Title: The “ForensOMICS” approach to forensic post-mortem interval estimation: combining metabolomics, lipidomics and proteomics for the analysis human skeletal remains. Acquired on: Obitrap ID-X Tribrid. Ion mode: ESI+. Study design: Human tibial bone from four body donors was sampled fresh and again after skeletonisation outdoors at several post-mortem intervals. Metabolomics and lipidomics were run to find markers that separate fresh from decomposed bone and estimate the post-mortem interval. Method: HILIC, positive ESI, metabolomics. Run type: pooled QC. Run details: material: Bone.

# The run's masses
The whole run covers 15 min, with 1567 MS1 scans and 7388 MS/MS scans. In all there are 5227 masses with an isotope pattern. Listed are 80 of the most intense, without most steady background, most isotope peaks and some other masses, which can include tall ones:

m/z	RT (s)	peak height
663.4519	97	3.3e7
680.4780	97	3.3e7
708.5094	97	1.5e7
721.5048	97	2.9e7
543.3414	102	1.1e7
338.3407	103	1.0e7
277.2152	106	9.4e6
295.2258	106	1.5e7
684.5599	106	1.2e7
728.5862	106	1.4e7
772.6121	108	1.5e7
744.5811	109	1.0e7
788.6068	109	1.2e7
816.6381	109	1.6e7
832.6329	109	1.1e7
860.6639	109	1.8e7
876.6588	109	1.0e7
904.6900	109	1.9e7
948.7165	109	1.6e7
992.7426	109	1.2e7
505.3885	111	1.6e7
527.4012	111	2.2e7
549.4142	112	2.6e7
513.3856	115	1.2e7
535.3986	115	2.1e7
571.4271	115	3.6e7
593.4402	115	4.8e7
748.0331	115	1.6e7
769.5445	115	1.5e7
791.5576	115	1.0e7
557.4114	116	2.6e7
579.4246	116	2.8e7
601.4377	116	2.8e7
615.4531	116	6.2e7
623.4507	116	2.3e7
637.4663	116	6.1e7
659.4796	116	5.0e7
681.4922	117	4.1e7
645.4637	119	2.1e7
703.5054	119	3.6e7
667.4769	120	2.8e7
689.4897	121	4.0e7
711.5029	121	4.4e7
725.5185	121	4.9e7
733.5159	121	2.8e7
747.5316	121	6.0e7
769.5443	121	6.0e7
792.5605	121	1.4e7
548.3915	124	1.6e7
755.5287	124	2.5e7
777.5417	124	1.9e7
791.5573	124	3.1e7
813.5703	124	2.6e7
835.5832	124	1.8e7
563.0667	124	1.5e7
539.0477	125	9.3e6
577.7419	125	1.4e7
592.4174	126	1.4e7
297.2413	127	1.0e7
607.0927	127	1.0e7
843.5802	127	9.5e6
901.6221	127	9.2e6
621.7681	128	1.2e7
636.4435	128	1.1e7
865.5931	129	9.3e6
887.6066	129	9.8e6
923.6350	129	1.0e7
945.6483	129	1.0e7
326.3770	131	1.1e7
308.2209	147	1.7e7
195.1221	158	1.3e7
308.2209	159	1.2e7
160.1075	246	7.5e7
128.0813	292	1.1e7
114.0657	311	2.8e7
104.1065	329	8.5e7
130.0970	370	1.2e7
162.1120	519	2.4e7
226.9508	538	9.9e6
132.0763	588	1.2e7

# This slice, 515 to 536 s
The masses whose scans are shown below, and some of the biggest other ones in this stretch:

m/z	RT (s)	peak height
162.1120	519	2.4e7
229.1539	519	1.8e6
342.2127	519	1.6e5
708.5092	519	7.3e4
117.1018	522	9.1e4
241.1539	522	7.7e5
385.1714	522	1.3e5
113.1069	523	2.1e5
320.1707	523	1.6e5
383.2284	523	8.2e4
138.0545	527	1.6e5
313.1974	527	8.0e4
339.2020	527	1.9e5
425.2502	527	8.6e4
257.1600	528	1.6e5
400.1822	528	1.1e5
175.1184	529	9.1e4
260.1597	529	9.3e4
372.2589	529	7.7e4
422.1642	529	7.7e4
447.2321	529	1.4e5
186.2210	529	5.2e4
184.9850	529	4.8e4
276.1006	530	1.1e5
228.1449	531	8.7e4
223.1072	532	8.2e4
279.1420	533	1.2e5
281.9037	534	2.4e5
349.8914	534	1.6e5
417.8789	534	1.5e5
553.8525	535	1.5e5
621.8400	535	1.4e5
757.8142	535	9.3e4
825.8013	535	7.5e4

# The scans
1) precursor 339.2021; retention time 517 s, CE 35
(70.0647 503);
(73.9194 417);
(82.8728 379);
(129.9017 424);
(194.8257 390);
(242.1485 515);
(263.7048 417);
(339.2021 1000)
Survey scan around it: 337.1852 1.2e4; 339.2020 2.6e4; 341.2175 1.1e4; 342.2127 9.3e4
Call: The ion is C16H27N4O4+. A better scan would help confirm this. Some main peaks are unassigned, so the spectrum may be mixed.

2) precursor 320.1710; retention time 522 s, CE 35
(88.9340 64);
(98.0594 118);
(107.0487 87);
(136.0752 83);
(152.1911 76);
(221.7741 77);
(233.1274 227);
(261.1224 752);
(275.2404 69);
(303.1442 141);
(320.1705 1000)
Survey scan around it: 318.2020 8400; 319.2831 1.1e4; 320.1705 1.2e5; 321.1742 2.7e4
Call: Ion C15H22N5O3+, likely [M+H]+ of C15H21N5O3; structure open.
Ranked candidates for C15H21N5O3 [M+H]+: N=C(N)NCCCC1NC(=O)C(Cc2ccc(O)cc2)NC1=O 0.45 | none of these 0.55
Annotated peaks: 98.0594: C5H8NO+ | 107.0487: C7H7O+ | 136.0752: C8H10NO+ | 233.1274: C13H17N2O2+ | 261.1224: C14H17N2O3+ | 303.1442: C15H19N4O3+ | 320.1705: C15H22N5O3+ precursor

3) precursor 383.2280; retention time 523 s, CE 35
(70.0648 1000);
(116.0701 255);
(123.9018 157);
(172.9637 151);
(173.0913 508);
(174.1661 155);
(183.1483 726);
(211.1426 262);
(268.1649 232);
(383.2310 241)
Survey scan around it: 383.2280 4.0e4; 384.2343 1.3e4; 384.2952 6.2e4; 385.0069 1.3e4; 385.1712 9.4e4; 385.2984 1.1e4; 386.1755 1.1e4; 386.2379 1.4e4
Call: Ion C18H31N4O5+, likely [M+H]+ of C18H30N4O5; structure open. Class: Polypeptides.
Ranked candidates for C18H30N4O5 [M+H]+: CCC(C)C(NC(=O)C1CCCN1)C(=O)NCC(=O)N1CCCC1C(=O)O (in silico) 0.07 | CC(C)CC(NC(=O)C1CCCN1)C(=O)NCC(=O)N1CCCC1C(=O)O (in silico) 0.06 | none of these 0.87
Annotated peaks: 70.0648: C4H8N+ | 116.0701: C5H10NO2+ | 173.0913: C7H13N2O3+ | 183.1483: C10H19N2O+ | 211.1426: C11H19N2O2+ | 268.1649: C13H22N3O3+ | 383.2310: C18H31N4O5+ precursor

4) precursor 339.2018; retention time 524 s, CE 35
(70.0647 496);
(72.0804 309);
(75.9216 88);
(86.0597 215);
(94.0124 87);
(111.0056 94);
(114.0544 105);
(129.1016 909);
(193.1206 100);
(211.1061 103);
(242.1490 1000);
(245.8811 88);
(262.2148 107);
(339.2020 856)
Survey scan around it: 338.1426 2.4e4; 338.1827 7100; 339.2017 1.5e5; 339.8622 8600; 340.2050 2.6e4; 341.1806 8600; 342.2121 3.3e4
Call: Ion C16H27N4O4+, likely [M+H]+ of C16H26N4O4; structure open. Class: Carboxylic acids and derivatives.
Annotated peaks: 70.0647: C4H8N+ | 72.0804: C4H10N+ | 86.0597: C4H8NO+ | 94.0124: CH4NO4+ | 114.0544: C5H8NO2+ | 129.1016: C6H13N2O+ | 193.1206: C12H17O2+ | 211.1061: C10H15N2O3+ | 242.1490: C11H20N3O3+ | 339.2020: C16H27N4O4+ precursor

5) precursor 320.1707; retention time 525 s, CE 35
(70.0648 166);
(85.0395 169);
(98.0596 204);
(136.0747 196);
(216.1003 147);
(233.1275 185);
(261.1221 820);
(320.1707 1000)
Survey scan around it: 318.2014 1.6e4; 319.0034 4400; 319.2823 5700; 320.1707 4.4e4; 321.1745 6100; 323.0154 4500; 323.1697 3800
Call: Ion C15H22N5O3+, likely [M+H]+ of C15H21N5O3; structure open.
Ranked candidates for C15H21N5O3 [M+H]+: N=C(N)NCCCC1NC(=O)C(Cc2ccc(O)cc2)NC1=O 0.50 | none of these 0.50
Annotated peaks: 70.0648: C4H8N+ | 85.0395: C3H5N2O+ | 98.0596: C5H8NO+ | 136.0747: C8H10NO+ | 216.1003: C13H14NO2+ | 233.1275: C13H17N2O2+ | 261.1221: C14H17N2O3+ | 320.1707: C15H22N5O3+ precursor

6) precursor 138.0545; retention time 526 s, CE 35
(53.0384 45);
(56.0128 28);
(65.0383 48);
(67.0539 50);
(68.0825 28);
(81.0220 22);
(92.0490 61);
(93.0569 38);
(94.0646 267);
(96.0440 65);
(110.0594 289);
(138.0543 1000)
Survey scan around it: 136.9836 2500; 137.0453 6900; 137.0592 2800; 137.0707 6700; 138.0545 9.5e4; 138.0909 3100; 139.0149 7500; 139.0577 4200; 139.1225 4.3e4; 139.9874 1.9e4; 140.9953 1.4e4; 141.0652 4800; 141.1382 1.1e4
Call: The ion is C7H8NO2+. Class: Pyridines and derivatives.
Annotated peaks: 53.0384: C4H5+ | 56.0128: C2H2NO+ | 65.0383: C5H5+ | 67.0539: C5H7+ | 92.0490: C6H6N+ | 93.0569: C6H7N+• | 94.0646: C6H8N+ | 96.0440: C5H6NO+ | 110.0594: C6H8NO+ | 138.0543: C7H8NO2+ precursor

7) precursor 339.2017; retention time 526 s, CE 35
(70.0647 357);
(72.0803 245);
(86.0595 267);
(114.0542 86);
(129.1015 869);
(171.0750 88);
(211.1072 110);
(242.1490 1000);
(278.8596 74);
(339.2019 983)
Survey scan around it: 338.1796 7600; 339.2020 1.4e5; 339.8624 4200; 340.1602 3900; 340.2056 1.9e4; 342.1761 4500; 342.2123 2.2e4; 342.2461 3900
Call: Ion C16H27N4O4+, likely [M+H]+ of C16H26N4O4; structure open. Class: Carboxylic acids and derivatives.
Annotated peaks: 70.0647: C4H8N+ | 72.0803: C4H10N+ | 86.0595: C4H8NO+ | 114.0542: C5H8NO2+ | 129.1015: C6H13N2O+ | 171.0750: C7H11N2O3+ | 211.1072: C10H15N2O3+ | 242.1490: C11H20N3O3+ | 339.2019: C16H27N4O4+ precursor

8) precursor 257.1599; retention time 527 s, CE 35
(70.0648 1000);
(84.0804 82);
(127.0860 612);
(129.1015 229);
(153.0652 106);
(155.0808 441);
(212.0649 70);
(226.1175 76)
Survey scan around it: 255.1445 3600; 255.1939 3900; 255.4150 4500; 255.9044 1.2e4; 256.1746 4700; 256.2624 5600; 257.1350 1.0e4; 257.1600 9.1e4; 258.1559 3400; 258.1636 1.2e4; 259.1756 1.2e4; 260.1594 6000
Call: Ion C11H21N4O3+, likely [M+H]+ of C11H20N4O3; structure open.
Ranked candidates for C11H20N4O3 [M+H]+: CNC(=O)C(C)NC(=O)C1CCCN1C(=O)CN (in silico) 0.10 | none of these 0.90
Annotated peaks: 70.0648: C4H8N+ | 84.0804: C5H10N+ | 127.0860: C6H11N2O+ | 129.1015: C6H13N2O+ | 153.0652: C7H9N2O2+ | 155.0808: C7H11N2O2+ | 226.1175: C10H16N3O3+

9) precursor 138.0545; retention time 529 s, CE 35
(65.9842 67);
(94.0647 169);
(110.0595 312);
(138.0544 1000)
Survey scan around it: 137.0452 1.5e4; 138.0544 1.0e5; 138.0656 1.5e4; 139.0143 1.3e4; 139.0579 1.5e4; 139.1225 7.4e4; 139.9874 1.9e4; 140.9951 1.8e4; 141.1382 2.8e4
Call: The ion is C7H8NO2+.
Annotated peaks: 94.0647: C6H8N+ | 110.0595: C6H8NO+ | 138.0544: C7H8NO2+ precursor

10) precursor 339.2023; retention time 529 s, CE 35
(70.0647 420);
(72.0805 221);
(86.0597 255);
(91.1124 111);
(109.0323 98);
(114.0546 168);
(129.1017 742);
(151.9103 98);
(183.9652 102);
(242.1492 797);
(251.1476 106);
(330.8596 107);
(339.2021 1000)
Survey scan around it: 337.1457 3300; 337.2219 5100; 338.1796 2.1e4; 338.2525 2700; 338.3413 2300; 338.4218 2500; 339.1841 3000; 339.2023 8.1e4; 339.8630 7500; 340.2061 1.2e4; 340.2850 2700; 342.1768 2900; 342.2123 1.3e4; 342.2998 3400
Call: Ion C16H27N4O4+, likely [M+H]+ of C16H26N4O4; structure open. Class: Carboxylic acids and derivatives.
Annotated peaks: 70.0647: C4H8N+ | 72.0805: C4H10N+ | 86.0597: C4H8NO+ | 114.0546: C5H8NO2+ | 129.1017: C6H13N2O+ | 242.1492: C11H20N3O3+ | 339.2021: C16H27N4O4+ precursor

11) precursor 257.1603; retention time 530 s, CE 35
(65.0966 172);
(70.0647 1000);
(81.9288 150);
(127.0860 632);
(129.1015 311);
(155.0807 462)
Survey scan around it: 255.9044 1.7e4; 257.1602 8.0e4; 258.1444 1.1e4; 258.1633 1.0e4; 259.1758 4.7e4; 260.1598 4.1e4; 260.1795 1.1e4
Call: Ion C11H21N4O3+, likely [M+H]+ of C11H20N4O3; structure open.
Ranked candidates for C11H20N4O3 [M+H]+: CNC(=O)C(C)NC(=O)C1CCCN1C(=O)CN (in silico) 0.10 | none of these 0.90
Annotated peaks: 70.0647: C4H8N+ | 127.0860: C6H11N2O+ | 129.1015: C6H13N2O+ | 155.0807: C7H11N2O2+

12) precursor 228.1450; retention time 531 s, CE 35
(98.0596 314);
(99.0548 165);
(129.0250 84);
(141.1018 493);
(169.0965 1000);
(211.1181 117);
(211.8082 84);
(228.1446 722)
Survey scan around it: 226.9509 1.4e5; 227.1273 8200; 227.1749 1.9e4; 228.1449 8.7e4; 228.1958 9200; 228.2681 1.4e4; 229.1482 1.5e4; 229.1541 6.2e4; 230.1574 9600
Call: Ion C9H18N5O2+, likely [M+H]+ of C9H17N5O2; structure open. Class: Carboxylic acids and derivatives.
Ranked candidates for C9H17N5O2 [M+H]+: CC1NC(=O)C(CCCNC(=N)N)NC1=O (in silico) 0.15 | none of these 0.85
Annotated peaks: 98.0596: C5H8NO+ | 99.0548: C4H7N2O+ | 141.1018: C7H13N2O+ | 169.0965: C8H13N2O2+ | 211.1181: C9H15N4O2+ | 228.1446: C9H18N5O2+ precursor

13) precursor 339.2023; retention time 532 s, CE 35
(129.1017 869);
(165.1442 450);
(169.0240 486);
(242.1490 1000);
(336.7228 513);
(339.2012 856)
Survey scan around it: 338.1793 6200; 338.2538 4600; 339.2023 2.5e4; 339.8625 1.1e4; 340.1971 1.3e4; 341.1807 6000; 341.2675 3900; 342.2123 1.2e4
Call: Ion C16H27N4O4+, likely [M+H]+ of C16H26N4O4; structure open. Class: Carboxylic acids and derivatives. A better scan would help confirm this.
Annotated peaks: 129.1017: C6H13N2O+ | 169.0240: C6H5N2O4+ | 242.1490: C11H20N3O3+ | 339.2012: C16H27N4O4+ precursor

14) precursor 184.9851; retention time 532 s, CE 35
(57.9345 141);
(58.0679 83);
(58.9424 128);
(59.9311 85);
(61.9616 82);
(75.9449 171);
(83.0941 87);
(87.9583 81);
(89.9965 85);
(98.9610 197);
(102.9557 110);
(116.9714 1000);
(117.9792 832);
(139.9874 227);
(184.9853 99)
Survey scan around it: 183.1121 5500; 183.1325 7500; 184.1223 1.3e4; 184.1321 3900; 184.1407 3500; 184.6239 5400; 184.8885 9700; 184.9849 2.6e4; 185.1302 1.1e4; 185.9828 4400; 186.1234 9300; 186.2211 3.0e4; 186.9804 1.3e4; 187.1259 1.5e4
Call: Likely inorganic or metal-containing ion.

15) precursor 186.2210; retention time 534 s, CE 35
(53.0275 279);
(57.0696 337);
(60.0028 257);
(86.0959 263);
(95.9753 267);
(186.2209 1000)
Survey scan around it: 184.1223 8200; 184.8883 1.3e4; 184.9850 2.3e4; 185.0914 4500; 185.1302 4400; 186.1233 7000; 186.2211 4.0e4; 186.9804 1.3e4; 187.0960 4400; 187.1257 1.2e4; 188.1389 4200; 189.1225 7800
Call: The ion is C12H28N+.

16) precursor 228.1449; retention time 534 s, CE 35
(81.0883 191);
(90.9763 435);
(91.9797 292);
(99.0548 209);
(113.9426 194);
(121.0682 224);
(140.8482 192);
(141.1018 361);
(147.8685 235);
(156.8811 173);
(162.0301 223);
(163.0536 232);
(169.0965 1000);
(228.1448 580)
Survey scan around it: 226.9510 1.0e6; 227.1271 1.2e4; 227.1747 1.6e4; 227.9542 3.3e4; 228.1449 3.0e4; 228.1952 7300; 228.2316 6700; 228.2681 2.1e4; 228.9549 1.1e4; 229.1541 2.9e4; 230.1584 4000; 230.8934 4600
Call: The ion is C9H18N5O2+. A better scan would help confirm this. The spectrum may be mixed.

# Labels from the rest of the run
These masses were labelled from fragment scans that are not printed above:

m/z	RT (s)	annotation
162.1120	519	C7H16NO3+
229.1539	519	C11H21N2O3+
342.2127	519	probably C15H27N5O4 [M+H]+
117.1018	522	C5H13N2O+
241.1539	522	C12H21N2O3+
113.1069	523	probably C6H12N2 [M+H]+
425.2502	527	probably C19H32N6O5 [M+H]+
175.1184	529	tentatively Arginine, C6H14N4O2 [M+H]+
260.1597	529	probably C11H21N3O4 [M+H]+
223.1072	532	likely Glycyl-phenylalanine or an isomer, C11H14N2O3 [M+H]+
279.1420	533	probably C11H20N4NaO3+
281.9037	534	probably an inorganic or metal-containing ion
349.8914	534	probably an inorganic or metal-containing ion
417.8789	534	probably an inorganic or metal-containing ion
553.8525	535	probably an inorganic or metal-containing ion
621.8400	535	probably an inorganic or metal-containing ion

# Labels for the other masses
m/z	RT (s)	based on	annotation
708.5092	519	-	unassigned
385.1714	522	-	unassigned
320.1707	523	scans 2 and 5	probably C15H21N5O3 [M+H]+
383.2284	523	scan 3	probably C18H30N4O5 [M+H]+
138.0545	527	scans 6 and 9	C7H8NO2+
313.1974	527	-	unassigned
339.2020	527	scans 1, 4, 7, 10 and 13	probably C16H26N4O4 [M+H]+
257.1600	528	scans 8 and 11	probably C11H20N4O3 [M+H]+
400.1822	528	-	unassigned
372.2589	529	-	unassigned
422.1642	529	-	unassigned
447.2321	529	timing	probably [M+Na]+ of the molecule that gives 425.2502 (C19H32N6O5)
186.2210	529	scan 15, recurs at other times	probably C12H28N+ (perhaps background, or a peak's tail)
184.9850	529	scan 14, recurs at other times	probably an inorganic or metal-containing ion (perhaps background, or a peak's tail)
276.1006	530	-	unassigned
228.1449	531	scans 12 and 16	probably C9H17N5O2 [M+H]+
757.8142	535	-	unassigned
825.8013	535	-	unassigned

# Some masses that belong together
- At 527 s, 2 masses probably come from one molecule, C19H32N6O5: 425.2502 [M+H]+ and 447.2321 [M+Na]+.